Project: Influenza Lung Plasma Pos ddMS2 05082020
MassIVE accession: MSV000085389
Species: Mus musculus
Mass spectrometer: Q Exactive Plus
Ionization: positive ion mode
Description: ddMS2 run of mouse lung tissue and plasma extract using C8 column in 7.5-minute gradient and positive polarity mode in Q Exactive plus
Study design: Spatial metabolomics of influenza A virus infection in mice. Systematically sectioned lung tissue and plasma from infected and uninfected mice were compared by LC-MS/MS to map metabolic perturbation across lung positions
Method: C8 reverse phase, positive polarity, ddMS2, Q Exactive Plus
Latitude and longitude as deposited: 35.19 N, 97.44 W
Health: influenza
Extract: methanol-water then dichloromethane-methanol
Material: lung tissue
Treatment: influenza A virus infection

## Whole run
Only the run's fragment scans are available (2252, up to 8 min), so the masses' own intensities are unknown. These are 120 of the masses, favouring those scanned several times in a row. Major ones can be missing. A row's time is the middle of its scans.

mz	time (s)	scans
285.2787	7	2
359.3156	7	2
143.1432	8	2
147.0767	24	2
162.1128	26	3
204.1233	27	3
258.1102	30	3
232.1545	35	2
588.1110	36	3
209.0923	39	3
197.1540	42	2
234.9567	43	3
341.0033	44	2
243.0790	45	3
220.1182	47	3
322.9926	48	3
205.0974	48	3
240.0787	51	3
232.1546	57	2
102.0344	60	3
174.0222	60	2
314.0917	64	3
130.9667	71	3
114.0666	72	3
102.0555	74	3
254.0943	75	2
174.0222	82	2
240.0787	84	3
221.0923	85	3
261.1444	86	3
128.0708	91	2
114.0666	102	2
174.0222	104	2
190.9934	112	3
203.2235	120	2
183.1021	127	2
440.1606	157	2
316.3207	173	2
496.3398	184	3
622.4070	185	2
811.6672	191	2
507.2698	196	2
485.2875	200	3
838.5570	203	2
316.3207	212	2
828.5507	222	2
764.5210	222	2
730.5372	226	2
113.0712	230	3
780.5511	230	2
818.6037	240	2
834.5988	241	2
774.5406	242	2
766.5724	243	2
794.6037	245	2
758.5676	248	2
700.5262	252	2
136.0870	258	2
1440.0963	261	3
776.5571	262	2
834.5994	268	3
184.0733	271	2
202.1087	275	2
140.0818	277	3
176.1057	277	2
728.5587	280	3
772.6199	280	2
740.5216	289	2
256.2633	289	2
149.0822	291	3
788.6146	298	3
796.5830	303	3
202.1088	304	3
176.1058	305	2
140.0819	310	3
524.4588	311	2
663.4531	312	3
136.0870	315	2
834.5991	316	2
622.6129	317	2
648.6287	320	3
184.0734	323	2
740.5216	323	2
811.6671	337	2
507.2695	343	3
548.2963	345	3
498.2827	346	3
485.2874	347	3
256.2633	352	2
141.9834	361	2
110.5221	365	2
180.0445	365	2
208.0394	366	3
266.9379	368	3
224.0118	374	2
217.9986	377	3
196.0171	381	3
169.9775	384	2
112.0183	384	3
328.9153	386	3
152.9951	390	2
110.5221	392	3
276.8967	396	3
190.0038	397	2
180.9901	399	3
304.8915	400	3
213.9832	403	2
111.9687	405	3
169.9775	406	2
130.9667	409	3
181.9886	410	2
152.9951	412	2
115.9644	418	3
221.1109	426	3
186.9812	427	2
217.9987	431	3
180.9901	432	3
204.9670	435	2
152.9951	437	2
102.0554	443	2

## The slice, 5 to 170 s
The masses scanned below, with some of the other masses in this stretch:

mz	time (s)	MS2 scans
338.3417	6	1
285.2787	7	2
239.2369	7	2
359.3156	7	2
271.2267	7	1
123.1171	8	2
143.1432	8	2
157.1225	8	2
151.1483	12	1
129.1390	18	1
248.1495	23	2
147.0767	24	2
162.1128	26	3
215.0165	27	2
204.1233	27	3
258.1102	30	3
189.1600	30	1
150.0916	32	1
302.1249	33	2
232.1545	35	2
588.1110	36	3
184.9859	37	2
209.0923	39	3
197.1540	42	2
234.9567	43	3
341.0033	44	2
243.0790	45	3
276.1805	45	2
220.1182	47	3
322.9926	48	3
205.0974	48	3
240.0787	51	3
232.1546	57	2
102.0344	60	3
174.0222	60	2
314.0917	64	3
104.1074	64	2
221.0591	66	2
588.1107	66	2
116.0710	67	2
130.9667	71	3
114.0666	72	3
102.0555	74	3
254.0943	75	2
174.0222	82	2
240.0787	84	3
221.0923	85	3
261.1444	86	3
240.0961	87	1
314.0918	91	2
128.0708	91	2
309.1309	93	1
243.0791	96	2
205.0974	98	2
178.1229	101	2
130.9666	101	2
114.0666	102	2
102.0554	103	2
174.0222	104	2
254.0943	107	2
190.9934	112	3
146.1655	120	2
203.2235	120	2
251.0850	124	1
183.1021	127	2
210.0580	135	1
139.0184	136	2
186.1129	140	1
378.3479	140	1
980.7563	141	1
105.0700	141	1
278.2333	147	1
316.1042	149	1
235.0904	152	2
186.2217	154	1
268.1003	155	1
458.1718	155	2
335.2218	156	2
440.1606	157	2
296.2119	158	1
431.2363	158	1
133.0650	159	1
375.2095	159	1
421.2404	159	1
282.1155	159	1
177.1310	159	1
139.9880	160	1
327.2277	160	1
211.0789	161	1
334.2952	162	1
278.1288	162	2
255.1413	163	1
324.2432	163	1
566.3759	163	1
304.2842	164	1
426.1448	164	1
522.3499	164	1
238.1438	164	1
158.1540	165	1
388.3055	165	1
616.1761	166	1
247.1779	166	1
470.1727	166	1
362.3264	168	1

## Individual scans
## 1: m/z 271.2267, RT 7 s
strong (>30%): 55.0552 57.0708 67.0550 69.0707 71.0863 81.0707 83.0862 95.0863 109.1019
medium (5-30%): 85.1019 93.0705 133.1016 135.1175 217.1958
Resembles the [M+H-H2O]+ spectrum of MG 12:0 (m/z 257.2111); the precursor differs by +CH2. Ion formula C16H31O3+. Probably one more CH2 (methylated form or homolog); the site is not known. Treat the relationship as a lead only.
Peak assignments:
- m/z 55.0552 C4H7+
- m/z 57.0708 C4H9+
- m/z 67.0550 C5H7+
- m/z 69.0707 C5H9+
- m/z 71.0863 C5H11+
- m/z 81.0707 C6H9+
- m/z 83.0862 C6H11+
- m/z 85.1019 C6H13+
- m/z 93.0705 C7H9+
- m/z 95.0863 C7H11+
- m/z 109.1019 C8H13+
- m/z 133.1016 C10H13+
- m/z 135.1175 C10H15+

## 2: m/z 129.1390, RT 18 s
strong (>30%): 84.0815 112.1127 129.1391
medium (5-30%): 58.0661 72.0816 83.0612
Ion formula C7H17N2+; adduct and structure open. (p = 1.00). Likely class: Organonitrogen compounds. May be an in-source fragment.
Peak assignments:
- m/z 58.0661 C3H8N+ (loss of C4H9N)
- m/z 72.0816 C4H10N+ (loss of C3H7N)
- m/z 84.0815 C5H10N+ (loss of C2H7N)
- m/z 112.1127 C7H14N+ (loss of NH3)
- m/z 129.1391 C7H17N2+ precursor

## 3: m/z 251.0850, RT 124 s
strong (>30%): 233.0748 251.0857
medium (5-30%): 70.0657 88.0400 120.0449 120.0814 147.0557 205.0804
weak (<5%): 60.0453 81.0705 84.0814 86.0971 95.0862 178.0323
Ion formula probably C12H15N2O2S+. (p = 0.83).
Peak assignments:
- m/z 60.0453 C2H6NO+
- m/z 70.0657 C4H8N+
- m/z 81.0705 C6H9+
- m/z 84.0814 C5H10N+
- m/z 88.0400 C3H6NO2+
- m/z 95.0862 C7H11+
- m/z 120.0449 C7H6NO+
- m/z 120.0814 C8H10N+
- m/z 147.0557 C8H7N2O+
- m/z 178.0323 C9H8NOS+ (loss of C3H7NO)
- m/z 205.0804 C11H13N2S+ (loss of CH2O2)
- m/z 233.0748 C12H13N2OS+ (loss of H2O)
- m/z 251.0857 C12H15N2O2S+ precursor

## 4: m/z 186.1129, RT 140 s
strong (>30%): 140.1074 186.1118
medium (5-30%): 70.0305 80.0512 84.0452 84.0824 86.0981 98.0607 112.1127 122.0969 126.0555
Neutral losses: CH2O2 to 140.1074, CH2O2 + H2O to 122.0969. Tentative formulas, best first: C9H16NO3+, score 0.86. Top candidate: [M+H]+ of C9H15NO3. If C9H16NO3+: assigned ions: 140.1074 C8H14NO+, 126.0555 C6H8NO2+, 122.0969 C8H12N+, 112.1127 C7H14N+, 98.0607 C5H8NO+, 84.0452 C4H6NO+. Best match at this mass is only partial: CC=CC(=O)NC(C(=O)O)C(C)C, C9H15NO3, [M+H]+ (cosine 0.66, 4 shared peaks).

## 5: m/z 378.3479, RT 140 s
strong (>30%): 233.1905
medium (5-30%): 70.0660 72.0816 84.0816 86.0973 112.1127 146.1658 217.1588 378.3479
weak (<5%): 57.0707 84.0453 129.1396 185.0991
Tentative formulas, best first: C23H44N3O+, score 0.53. Top candidate: [M+H]+ of C23H43N3O. If C23H44N3O+: assigned product ions: 233.1905 C16H25O+, 146.1658 C7H20N3+, 129.1396 C7H17N2+, 112.1127 C7H14N+, 86.0973 C5H12N+, 84.0816 C5H10N+, 84.0453 C4H6NO+, 72.0816 C4H10N+, 70.0660 C4H8N+, 57.0707 C4H9+. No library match.

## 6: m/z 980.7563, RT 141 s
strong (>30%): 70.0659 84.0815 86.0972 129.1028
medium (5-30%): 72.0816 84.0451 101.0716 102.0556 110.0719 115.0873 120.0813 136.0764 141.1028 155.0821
Low-mass fragments fit 120.0813 C8H10N+, 115.0873 C5H11N2O+, 110.0719 C5H8N3+, 102.0556 C4H8NO2+, 101.0716 C4H9N2O+, 86.0972 C5H12N+, 84.0815 C5H10N+, 84.0451 C4H6NO+, 72.0816 C4H10N+, 70.0659 C4H8N+. Often a marker: 110.0719 (histidine immonium), 86.0972 (leucine or isoleucine immonium), 84.0815 (lysine or pipecolate immonium); isomers are possible. No confident formula. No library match.

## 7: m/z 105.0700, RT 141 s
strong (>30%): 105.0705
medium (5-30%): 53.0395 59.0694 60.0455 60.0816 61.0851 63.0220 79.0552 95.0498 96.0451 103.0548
Ion formula C8H9+; adduct and structure open.

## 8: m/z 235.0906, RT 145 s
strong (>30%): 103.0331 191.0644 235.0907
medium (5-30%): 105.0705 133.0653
Ion formula probably C12H15N2OS+. This ion alone may not settle the call. (p = 0.58).
Peak assignments:
- m/z 103.0331 C3H7N2S+
- m/z 105.0705 C8H9+
- m/z 133.0653 C9H9O+
- m/z 191.0644 C10H11N2S+ (loss of C2H4O)
- m/z 235.0907 C12H15N2OS+ precursor

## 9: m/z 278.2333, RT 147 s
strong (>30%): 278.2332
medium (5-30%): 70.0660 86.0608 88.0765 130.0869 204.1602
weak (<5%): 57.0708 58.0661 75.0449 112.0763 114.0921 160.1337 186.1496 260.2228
C14H32NO4+; most likely C14H31NO4 as [M+H]+. No structure assigned. (p = 0.99).
Chance of each structure for C14H31NO4 [M+H]+:
- 1-butoxy-3-[(3-butoxy-2-hydroxypropyl)amino]propan-2-ol, CCCCOCC(O)CNCC(O)COCCCC (44%)
- not listed (56%)
Peak assignments:
- m/z 57.0708 C4H9+
- m/z 58.0661 C3H8N+
- m/z 70.0660 C4H8N+
- m/z 75.0449 C3H7O2+
- m/z 86.0608 C4H8NO+
- m/z 88.0765 C4H10NO+
- m/z 112.0763 C6H10NO+
- m/z 114.0921 C6H12NO+
- m/z 130.0869 C6H12NO2+
- m/z 160.1337 C8H18NO2+
- m/z 204.1602 C10H22NO3+ (loss of C4H10O)
- m/z 260.2228 C14H30NO3+ (loss of H2O)
- m/z 278.2332 C14H32NO4+ precursor

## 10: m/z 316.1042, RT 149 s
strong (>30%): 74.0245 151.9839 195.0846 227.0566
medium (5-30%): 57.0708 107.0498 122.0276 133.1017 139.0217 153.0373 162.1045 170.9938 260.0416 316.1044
C14H22NO3S2+; most likely C14H21NO3S2 as [M+H]+. No structure assigned. (p = 0.91). Likely class: Carboxylic acids and derivatives.
Peak assignments:
- m/z 57.0708 C4H9+
- m/z 74.0245 C2H4NO2+
- m/z 107.0498 C7H7O+
- m/z 122.0276 C3H8NO2S+
- m/z 133.1017 C10H13+
- m/z 139.0217 C7H7OS+
- m/z 151.9839 C3H6NO2S2+
- m/z 153.0373 C8H9OS+
- m/z 162.1045 C11H14O+•
- m/z 170.9938 C7H7OS2+
- m/z 195.0846 C11H15OS+
- m/z 227.0566 C11H15OS2+ (loss of C3H7NO2)
- m/z 260.0416 C10H14NO3S2+ (loss of C4H8)
- m/z 316.1044 C14H22NO3S2+ precursor

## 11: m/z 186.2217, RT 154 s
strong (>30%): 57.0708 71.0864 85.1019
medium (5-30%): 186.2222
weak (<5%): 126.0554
Ion formula C12H28N+; adduct and structure open. (p = 1.00). Likely class: Organonitrogen compounds.
Peak assignments:
- m/z 57.0708 C4H9+
- m/z 71.0864 C5H11+
- m/z 85.1019 C6H13+
- m/z 186.2222 C12H28N+ precursor

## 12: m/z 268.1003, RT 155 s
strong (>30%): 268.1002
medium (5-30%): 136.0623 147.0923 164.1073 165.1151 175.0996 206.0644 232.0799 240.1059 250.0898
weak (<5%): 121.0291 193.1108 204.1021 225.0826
Neutral losses: CO to 240.1059, 2 H2O to 232.0799. No confident formula. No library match.

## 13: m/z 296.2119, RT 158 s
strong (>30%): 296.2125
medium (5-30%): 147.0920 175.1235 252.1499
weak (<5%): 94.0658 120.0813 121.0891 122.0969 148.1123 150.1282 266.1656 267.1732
C19H26N3+; most likely C19H25N3 as [M+H]+. No structure assigned. (p = 1.00).
Chance of each structure for C19H25N3 [M+H]+:
- CCNc1ccc(C(=N)c2ccc(N(CC)CC)cc2)cc1 (in silico) (17%)
- CCN(CC)c1ccc(C(=N)c2ccc(N(C)C)cc2)cc1 (11%)
- not listed (72%)
Peak assignments:
- m/z 94.0658 C6H8N+
- m/z 120.0813 C8H10N+
- m/z 122.0969 C8H12N+
- m/z 147.0920 C9H11N2+
- m/z 148.1123 C10H14N+
- m/z 150.1282 C10H16N+
- m/z 175.1235 C11H15N2+
- m/z 252.1499 C16H18N3+ (loss of C3H8)
- m/z 266.1656 C17H20N3+ (loss of C2H6)
- m/z 296.2125 C19H26N3+ precursor

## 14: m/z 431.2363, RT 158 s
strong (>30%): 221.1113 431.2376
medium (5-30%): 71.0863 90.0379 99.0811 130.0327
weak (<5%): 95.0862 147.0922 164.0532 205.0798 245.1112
Tentative formulas, best first: C24H35N2O3S+, score 0.84. Top candidate: [M+H]+ of C24H34N2O3S. If C24H35N2O3S+: assigned product ions: 245.1112 C14H17N2S+, 221.1113 C12H17N2S+, 205.0798 C11H13N2S+, 164.0532 C9H10NS+, 147.0922 C9H11N2+, 130.0327 C5H8NOS+, 99.0811 C6H11O+, 95.0862 C7H11+, 90.0379 C3H8NS+, 71.0863 C5H11+. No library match.

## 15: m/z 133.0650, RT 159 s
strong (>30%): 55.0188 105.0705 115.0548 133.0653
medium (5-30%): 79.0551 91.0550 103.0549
[M+H]+ of cinnamaldehyde (C9H8O); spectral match. O=CC=Cc1ccccc1. Compound class: Cinnamaldehydes.
Peak assignments:
- m/z 55.0188 C3H3O+ (loss of C6H6)
- m/z 79.0551 C6H7+ (loss of C3H2O)
- m/z 91.0550 C7H7+ benzyl/tropylium
- m/z 103.0549 C8H7+ (loss of CH2O)
- m/z 105.0705 C8H9+ (loss of CO)
- m/z 115.0548 C9H7+ (loss of H2O)
- m/z 133.0653 C9H9O+ precursor

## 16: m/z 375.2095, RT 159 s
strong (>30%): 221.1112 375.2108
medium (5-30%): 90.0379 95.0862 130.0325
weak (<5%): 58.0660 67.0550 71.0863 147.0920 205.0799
Tentative formulas, best first: C21H31N2O2S+, score 0.71. Top candidate: [M+H]+ of C21H30N2O2S. If C21H31N2O2S+: peaks explained: 221.1112 C12H17N2S+, 205.0799 C11H13N2S+, 147.0920 C9H11N2+, 130.0325 C5H8NOS+, 95.0862 C7H11+, 90.0379 C3H8NS+, 71.0863 C5H11+, 67.0550 C5H7+, 58.0660 C3H8N+. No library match.

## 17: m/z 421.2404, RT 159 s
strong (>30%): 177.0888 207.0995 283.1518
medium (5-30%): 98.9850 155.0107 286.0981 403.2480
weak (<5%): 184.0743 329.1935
[M+H]+ of C16H32N6O7; best candidate, uncertain: COCOCN(COC)c1nc(N(COC)COC)nc(N(COC)COC)n1. (p = 0.56).
Chance of each structure for C16H32N6O7 [M+H]+:
- COCOCN(COC)c1nc(N(COC)COC)nc(N(COC)COC)n1 (56%)
- not listed (44%)
Peak assignments:
- m/z 283.1518 C10H23N2O7+

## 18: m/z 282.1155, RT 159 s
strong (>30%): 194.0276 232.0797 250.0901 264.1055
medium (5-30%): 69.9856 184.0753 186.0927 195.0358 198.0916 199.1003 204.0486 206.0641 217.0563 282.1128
Ion formula probably C14H20NO3S+. (p = 0.54).
Peak assignments:
- m/z 186.0927 C12H12NO+
- m/z 194.0276 C9H8NO2S+ (loss of C5H12O)
- m/z 198.0916 C13H12NO+
- m/z 204.0486 C11H10NOS+
- m/z 206.0641 C11H12NOS+ (loss of C3H8O2)
- m/z 217.0563 C12H11NOS+•
- m/z 232.0797 C13H14NOS+
- m/z 250.0901 C13H16NO2S+ (loss of CH4O)

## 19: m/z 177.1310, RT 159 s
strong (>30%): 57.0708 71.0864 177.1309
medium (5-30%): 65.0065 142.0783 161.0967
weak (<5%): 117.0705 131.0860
C9H21OS+; most likely C9H20OS as [M+H]+. No structure assigned. (p = 0.89).
Peak assignments:
- m/z 57.0708 C4H9+
- m/z 65.0065 CH5OS+
- m/z 71.0864 C5H11+
- m/z 177.1309 C9H21OS+ precursor

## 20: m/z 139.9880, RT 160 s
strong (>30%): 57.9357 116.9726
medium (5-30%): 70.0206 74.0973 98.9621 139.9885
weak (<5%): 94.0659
Likely inorganic or metal-containing ion. (p = 0.80)

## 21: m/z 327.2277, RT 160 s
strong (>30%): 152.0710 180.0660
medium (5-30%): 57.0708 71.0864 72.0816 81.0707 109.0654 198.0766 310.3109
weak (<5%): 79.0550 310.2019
C17H31N2O4+; most likely C17H27NO4 as [M+NH4]+. No structure assigned. Some main peaks are unassigned, so the spectrum may be mixed.

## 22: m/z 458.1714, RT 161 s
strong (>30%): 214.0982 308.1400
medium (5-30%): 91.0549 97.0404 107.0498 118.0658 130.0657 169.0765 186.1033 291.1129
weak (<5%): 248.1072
Ion formula probably C26H24N3O5+. (p = 0.64).
Peak assignments:
- m/z 91.0549 C7H7+
- m/z 97.0404 C4H5N2O+
- m/z 107.0498 C7H7O+
- m/z 118.0658 C8H8N+
- m/z 130.0657 C9H8N+
- m/z 169.0765 C11H9N2+
- m/z 186.1033 C11H12N3+
- m/z 214.0982 C12H12N3O+
- m/z 308.1400 C18H18N3O2+

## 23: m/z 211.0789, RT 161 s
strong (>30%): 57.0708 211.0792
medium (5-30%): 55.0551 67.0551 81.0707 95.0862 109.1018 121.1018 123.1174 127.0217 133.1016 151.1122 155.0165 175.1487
Ion formula probably C11H15O2S+. (p = 0.51).
Peak assignments:
- m/z 55.0551 C4H7+
- m/z 57.0708 C4H9+
- m/z 67.0551 C5H7+
- m/z 81.0707 C6H9+
- m/z 95.0862 C7H11+
- m/z 109.1018 C8H13+
- m/z 121.1018 C9H13+ (loss of C2H2O2S)
- m/z 123.1174 C9H15+ (loss of C2O2S)
- m/z 127.0217 C6H7OS+ (loss of C5H8O)
- m/z 133.1016 C10H13+ (loss of CH2O2S)
- m/z 151.1122 C10H15O+ (loss of COS)
- m/z 155.0165 C7H7O2S+ (loss of C4H8)
- m/z 211.0792 C11H15O2S+ precursor

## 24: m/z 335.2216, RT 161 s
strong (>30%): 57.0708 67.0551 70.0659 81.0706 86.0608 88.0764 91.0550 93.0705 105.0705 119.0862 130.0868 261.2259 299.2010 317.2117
Low-mass fragments fit 119.0862 C9H11+, 105.0705 C8H9+, 93.0705 C7H9+, 91.0550 C7H7+, 88.0764 C4H10NO+, 86.0608 C4H8NO+, 81.0706 C6H9+, 70.0659 C4H8N+, 67.0551 C5H7+, 57.0708 C4H9+. Often a marker: 91.0550 (benzyl or tropylium), 70.0659 (proline immonium); isomers are possible. No confident formula. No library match.

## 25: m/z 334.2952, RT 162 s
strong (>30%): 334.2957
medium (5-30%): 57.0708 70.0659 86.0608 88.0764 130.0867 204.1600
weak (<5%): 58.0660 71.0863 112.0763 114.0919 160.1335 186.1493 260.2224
Ion formula C18H40NO4+; adduct and structure open. (p = 1.00).
Peak assignments:
- m/z 57.0708 C4H9+
- m/z 58.0660 C3H8N+
- m/z 70.0659 C4H8N+
- m/z 71.0863 C5H11+
- m/z 86.0608 C4H8NO+
- m/z 88.0764 C4H10NO+
- m/z 112.0763 C6H10NO+
- m/z 114.0919 C6H12NO+
- m/z 130.0867 C6H12NO2+
- m/z 160.1335 C8H18NO2+
- m/z 204.1600 C10H22NO3+
- m/z 260.2224 C14H30NO3+ (loss of C4H10O)
- m/z 334.2957 C18H40NO4+ precursor

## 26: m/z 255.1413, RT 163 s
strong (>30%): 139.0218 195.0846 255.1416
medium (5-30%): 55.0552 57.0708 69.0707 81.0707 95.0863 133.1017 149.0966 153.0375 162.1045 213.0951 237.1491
Ion formula probably C14H23O2S+. (p = 0.88).
Peak assignments:
- m/z 55.0552 C4H7+
- m/z 57.0708 C4H9+
- m/z 69.0707 C5H9+
- m/z 81.0707 C6H9+
- m/z 95.0863 C7H11+
- m/z 133.1017 C10H13+
- m/z 139.0218 C7H7OS+
- m/z 149.0966 C10H13O+
- m/z 153.0375 C8H9OS+
- m/z 162.1045 C11H14O+•
- m/z 195.0846 C11H15OS+ (loss of C3H8O)
- m/z 213.0951 C11H17O2S+ (loss of C3H6)
- m/z 255.1416 C14H23O2S+ precursor

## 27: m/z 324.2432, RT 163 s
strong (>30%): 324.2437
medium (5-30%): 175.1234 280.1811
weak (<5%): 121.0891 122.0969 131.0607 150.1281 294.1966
[M+H]+ of C21H29N3, probably 4-[4-(diethylamino)benzenecarboximidoyl]-N,N-diethylaniline, CCN(CC)c1ccc(C(=N)c2ccc(N(CC)CC)cc2)cc1. (p = 0.72). Likely class: Benzene and substituted derivatives.
Chance of each structure for C21H29N3 [M+H]+:
- 4-[4-(diethylamino)benzenecarboximidoyl]-N,N-diethylaniline, CCN(CC)c1ccc(C(=N)c2ccc(N(CC)CC)cc2)cc1 (72%)
- 4-[[4-(diethylamino)phenyl]iminomethyl]-N,N-diethylaniline, CCN(CC)c1ccc(C=Nc2ccc(N(CC)CC)cc2)cc1 (3%)
- not listed (25%)
Peak assignments:
- m/z 122.0969 C8H12N+
- m/z 131.0607 C8H7N2+
- m/z 150.1281 C10H16N+
- m/z 175.1234 C11H15N2+
- m/z 280.1811 C18H22N3+ (loss of C3H8)
- m/z 324.2437 C21H30N3+ precursor

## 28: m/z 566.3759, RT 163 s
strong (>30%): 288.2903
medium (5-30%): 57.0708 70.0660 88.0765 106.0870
Low-mass fragments fit 106.0870 C4H12NO2+, 88.0765 C4H10NO+, 70.0660 C4H8N+, 57.0708 C4H9+. No confident formula. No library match.

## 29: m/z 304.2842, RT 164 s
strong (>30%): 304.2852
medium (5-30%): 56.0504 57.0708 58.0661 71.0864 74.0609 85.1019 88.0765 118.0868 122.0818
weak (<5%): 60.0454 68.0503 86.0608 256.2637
C17H38NO3+; most likely C17H37NO3 as [M+H]+. No structure assigned. (p = 0.83). Likely class: Organonitrogen compounds.
Chance of each structure for C17H37NO3 [M+H]+:
- N,N-bis(2-hydroxyethyl)tridecan-1-amine oxide, CCCCCCCCCCCCC[N+]([O-])(CCO)CCO (49%)
- not listed (51%)
Peak assignments:
- m/z 56.0504 C3H6N+
- m/z 57.0708 C4H9+
- m/z 58.0661 C3H8N+
- m/z 60.0454 C2H6NO+
- m/z 68.0503 C4H6N+
- m/z 71.0864 C5H11+
- m/z 74.0609 C3H8NO+
- m/z 85.1019 C6H13+
- m/z 86.0608 C4H8NO+
- m/z 88.0765 C4H10NO+
- m/z 118.0868 C5H12NO2+
- m/z 122.0818 C4H12NO3+
- m/z 256.2637 C16H34NO+ (loss of CH4O2)
- m/z 304.2852 C17H38NO3+ precursor

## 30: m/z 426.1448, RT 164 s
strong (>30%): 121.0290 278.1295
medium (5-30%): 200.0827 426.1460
C25H20N3O4+; most likely C25H19N3O4 as [M+H]+. No structure assigned. (p = 0.75).
Chance of each structure for C25H19N3O4 [M+H]+:
- O=C(Nc1ncc(-c2ccc(O)cc2)nc1Cc1ccccc1)C(=O)c1ccc(O)cc1 (in silico) (20%)
- not listed (80%)
Peak assignments:
- m/z 121.0290 C7H5O2+
- m/z 200.0827 C11H10N3O+
- m/z 278.1295 C17H16N3O+
- m/z 426.1460 C25H20N3O4+ precursor

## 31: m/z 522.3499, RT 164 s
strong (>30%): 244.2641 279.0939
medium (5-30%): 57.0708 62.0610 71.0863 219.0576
Low-mass fragments fit 71.0863 C5H11+, 62.0610 C2H8NO+, 57.0708 C4H9+. Tentative formulas, best first: C33H49NO2P+, score 0.14. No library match.

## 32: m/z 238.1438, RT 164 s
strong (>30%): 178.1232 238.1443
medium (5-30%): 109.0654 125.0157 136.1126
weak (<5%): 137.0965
C13H20NO3+; most likely C13H19NO3 as [M+H]+. No structure assigned. (p = 0.88). Likely class: Azoles.
Peak assignments:
- m/z 109.0654 C7H9O+
- m/z 136.1126 C9H14N+
- m/z 137.0965 C9H13O+
- m/z 178.1232 C11H16NO+ (loss of C2H4O2)
- m/z 238.1443 C13H20NO3+ precursor

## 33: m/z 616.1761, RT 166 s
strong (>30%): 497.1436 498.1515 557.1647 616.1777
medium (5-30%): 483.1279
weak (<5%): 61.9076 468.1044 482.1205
Tentative formulas, best first: C40H26NO6+, score 0.08. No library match.

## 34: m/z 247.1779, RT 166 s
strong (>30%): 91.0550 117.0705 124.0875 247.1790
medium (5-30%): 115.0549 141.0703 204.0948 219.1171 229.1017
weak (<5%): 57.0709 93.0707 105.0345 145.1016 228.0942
[M+Na]+ of C13H24N2O, probably Dicyclohexylurea, O=C(NC1CCCCC1)NC1CCCCC1. (p = 0.84). Likely class: Organic carbonic acids and derivatives. This ion alone may not settle the call.
Peak assignments:
- m/z 57.0709 C4H9+
- m/z 91.0550 C7H7+
- m/z 93.0707 C7H9+
- m/z 105.0345 C7H5O+
- m/z 115.0549 C9H7+
- m/z 117.0705 C9H9+
- m/z 145.1016 C11H13+
- m/z 247.1790 C13H24N2NaO+ precursor

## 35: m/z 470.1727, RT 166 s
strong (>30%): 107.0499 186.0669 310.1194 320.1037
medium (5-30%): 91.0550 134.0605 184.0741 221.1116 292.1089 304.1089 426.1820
Ion formula probably C27H24N3O5+. A better scan would help confirm this. (p = 0.86).
Chance of each structure for C27H23N3O5 [M+H]+:
- COC(c1ccc(O)cc1)C1(O)N=C2C(Cc3ccccc3)=NC(c3ccc(O)cc3)=CN2C1=O (in silico) (12%)
- COOC1(Cc2ccc(O)cc2)N=C2C(Cc3ccccc3)=NC(c3ccc(O)cc3)=CN2C1=O (3%)
- not listed (85%)
Peak assignments:
- m/z 91.0550 C7H7+
- m/z 107.0499 C7H7O+
- m/z 134.0605 C8H8NO+
- m/z 186.0669 C10H8N3O+
- m/z 292.1089 C17H14N3O2+
- m/z 304.1089 C18H14N3O2+
- m/z 310.1194 C17H16N3O3+
- m/z 320.1037 C18H14N3O3+
- m/z 426.1820 C26H24N3O3+ (loss of CO2)

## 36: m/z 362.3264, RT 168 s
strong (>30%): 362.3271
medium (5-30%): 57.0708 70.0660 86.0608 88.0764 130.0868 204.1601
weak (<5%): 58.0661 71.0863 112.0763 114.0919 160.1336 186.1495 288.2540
Ion formula C20H44NO4+; adduct and structure open. (p = 0.99).
Peak assignments:
- m/z 57.0708 C4H9+
- m/z 58.0661 C3H8N+
- m/z 70.0660 C4H8N+
- m/z 71.0863 C5H11+
- m/z 86.0608 C4H8NO+
- m/z 88.0764 C4H10NO+
- m/z 112.0763 C6H10NO+
- m/z 114.0919 C6H12NO+
- m/z 130.0868 C6H12NO2+
- m/z 160.1336 C8H18NO2+
- m/z 186.1495 C10H20NO2+
- m/z 204.1601 C10H22NO3+
- m/z 288.2540 C16H34NO3+ (loss of C4H10O)
- m/z 362.3271 C20H44NO4+ precursor

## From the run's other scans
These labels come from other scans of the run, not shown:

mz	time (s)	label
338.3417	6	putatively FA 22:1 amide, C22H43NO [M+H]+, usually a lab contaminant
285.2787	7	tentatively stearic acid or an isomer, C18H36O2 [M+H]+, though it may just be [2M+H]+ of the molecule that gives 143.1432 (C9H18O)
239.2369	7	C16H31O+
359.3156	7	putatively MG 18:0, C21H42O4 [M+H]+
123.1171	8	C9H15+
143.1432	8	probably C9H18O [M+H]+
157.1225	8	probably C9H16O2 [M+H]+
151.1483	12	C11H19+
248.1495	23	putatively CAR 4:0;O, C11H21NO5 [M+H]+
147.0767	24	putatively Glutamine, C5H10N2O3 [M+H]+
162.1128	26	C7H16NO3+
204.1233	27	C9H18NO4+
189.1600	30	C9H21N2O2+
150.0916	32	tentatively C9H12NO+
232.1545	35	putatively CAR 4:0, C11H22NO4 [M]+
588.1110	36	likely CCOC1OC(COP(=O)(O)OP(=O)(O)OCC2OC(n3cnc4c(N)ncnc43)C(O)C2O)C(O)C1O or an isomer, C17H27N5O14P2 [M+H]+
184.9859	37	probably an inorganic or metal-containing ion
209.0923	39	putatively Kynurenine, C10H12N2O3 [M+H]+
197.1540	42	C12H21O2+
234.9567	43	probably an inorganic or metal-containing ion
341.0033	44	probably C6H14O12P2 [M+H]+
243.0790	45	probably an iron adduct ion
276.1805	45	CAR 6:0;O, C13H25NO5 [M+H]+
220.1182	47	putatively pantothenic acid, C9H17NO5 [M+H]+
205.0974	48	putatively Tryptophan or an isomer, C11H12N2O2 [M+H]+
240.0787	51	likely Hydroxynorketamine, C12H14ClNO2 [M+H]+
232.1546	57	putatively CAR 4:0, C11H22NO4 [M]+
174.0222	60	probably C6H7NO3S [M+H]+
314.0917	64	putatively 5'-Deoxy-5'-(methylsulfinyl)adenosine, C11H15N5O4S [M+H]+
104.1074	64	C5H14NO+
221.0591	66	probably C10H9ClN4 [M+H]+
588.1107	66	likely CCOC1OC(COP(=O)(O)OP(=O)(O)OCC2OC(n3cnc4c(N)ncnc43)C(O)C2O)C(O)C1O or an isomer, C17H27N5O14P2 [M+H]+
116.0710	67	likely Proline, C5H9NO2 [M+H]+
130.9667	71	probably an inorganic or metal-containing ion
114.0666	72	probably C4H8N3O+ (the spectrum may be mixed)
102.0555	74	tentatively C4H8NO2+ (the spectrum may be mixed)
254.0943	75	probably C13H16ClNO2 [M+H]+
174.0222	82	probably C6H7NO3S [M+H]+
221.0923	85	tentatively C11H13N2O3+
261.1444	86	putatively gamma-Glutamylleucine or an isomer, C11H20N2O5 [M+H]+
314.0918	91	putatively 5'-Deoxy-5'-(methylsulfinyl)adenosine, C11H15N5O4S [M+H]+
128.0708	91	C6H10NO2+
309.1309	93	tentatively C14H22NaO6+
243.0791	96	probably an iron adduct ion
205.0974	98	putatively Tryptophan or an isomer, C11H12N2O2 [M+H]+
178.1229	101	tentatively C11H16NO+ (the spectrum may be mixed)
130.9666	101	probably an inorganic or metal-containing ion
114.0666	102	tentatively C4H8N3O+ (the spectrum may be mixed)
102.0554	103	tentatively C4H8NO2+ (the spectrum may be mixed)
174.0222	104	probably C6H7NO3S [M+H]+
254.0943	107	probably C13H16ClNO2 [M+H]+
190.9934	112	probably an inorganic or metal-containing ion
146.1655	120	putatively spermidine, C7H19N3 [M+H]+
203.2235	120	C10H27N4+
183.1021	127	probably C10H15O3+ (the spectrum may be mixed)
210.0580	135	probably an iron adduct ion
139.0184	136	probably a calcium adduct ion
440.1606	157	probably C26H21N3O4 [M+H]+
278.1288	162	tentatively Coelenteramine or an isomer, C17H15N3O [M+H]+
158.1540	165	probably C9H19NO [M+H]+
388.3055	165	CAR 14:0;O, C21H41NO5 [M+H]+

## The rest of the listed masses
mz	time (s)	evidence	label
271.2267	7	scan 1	C16H31O3+
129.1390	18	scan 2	C7H17N2+
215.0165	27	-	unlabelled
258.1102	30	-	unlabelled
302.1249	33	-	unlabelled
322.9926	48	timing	probably [M+H-H2O]+ of the molecule that gives 341.0033 (C6H14O12P2)
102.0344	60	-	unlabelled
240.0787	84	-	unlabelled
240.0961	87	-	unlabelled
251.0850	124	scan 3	tentatively C12H15N2O2S+
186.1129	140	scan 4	unlabelled
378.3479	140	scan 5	unlabelled
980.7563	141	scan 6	unlabelled
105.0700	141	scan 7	probably C8H9+
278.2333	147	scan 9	probably C14H31NO4 [M+H]+
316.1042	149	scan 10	probably C14H21NO3S2 [M+H]+
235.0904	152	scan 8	tentatively C12H15N2OS+
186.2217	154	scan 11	C12H28N+
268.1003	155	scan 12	unlabelled
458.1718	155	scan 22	tentatively C26H24N3O5+
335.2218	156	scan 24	unlabelled
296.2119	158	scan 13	probably C19H25N3 [M+H]+
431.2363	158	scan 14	unlabelled
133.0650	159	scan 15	putatively cinnamaldehyde, C9H8O [M+H]+
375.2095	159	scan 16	unlabelled
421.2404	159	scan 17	tentatively COCOCN(COC)c1nc(N(COC)COC)nc(N(COC)COC)n1, C16H32N6O7 [M+H]+, usually a lab contaminant
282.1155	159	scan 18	tentatively C14H20NO3S+
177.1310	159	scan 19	probably C9H20OS [M+H]+
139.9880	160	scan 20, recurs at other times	probably an inorganic or metal-containing ion (perhaps background, or a peak's tail)
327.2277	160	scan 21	probably C17H27NO4 [M+NH4]+ (the spectrum may be mixed)
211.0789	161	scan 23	tentatively C11H15O2S+
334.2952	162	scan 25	C18H40NO4+
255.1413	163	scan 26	tentatively C14H23O2S+
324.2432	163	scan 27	likely 4-[4-(diethylamino)benzenecarboximidoyl]-N,N-diethylaniline, C21H29N3 [M+H]+, usually a lab contaminant
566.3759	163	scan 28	unlabelled
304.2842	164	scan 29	probably C17H37NO3 [M+H]+
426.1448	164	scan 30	probably C25H19N3O4 [M+H]+
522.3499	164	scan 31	unlabelled
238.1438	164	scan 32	probably C13H19NO3 [M+H]+
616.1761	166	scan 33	unlabelled
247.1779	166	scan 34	likely Dicyclohexylurea, C13H24N2O [M+Na]+, usually a lab contaminant
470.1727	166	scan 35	tentatively C27H24N3O5+
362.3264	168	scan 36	C20H44NO4+

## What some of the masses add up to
- At 44 s, 2 masses probably come from one molecule, C6H14O12P2: 341.0033 [M+H]+ and 322.9926 [M+H-H2O]+.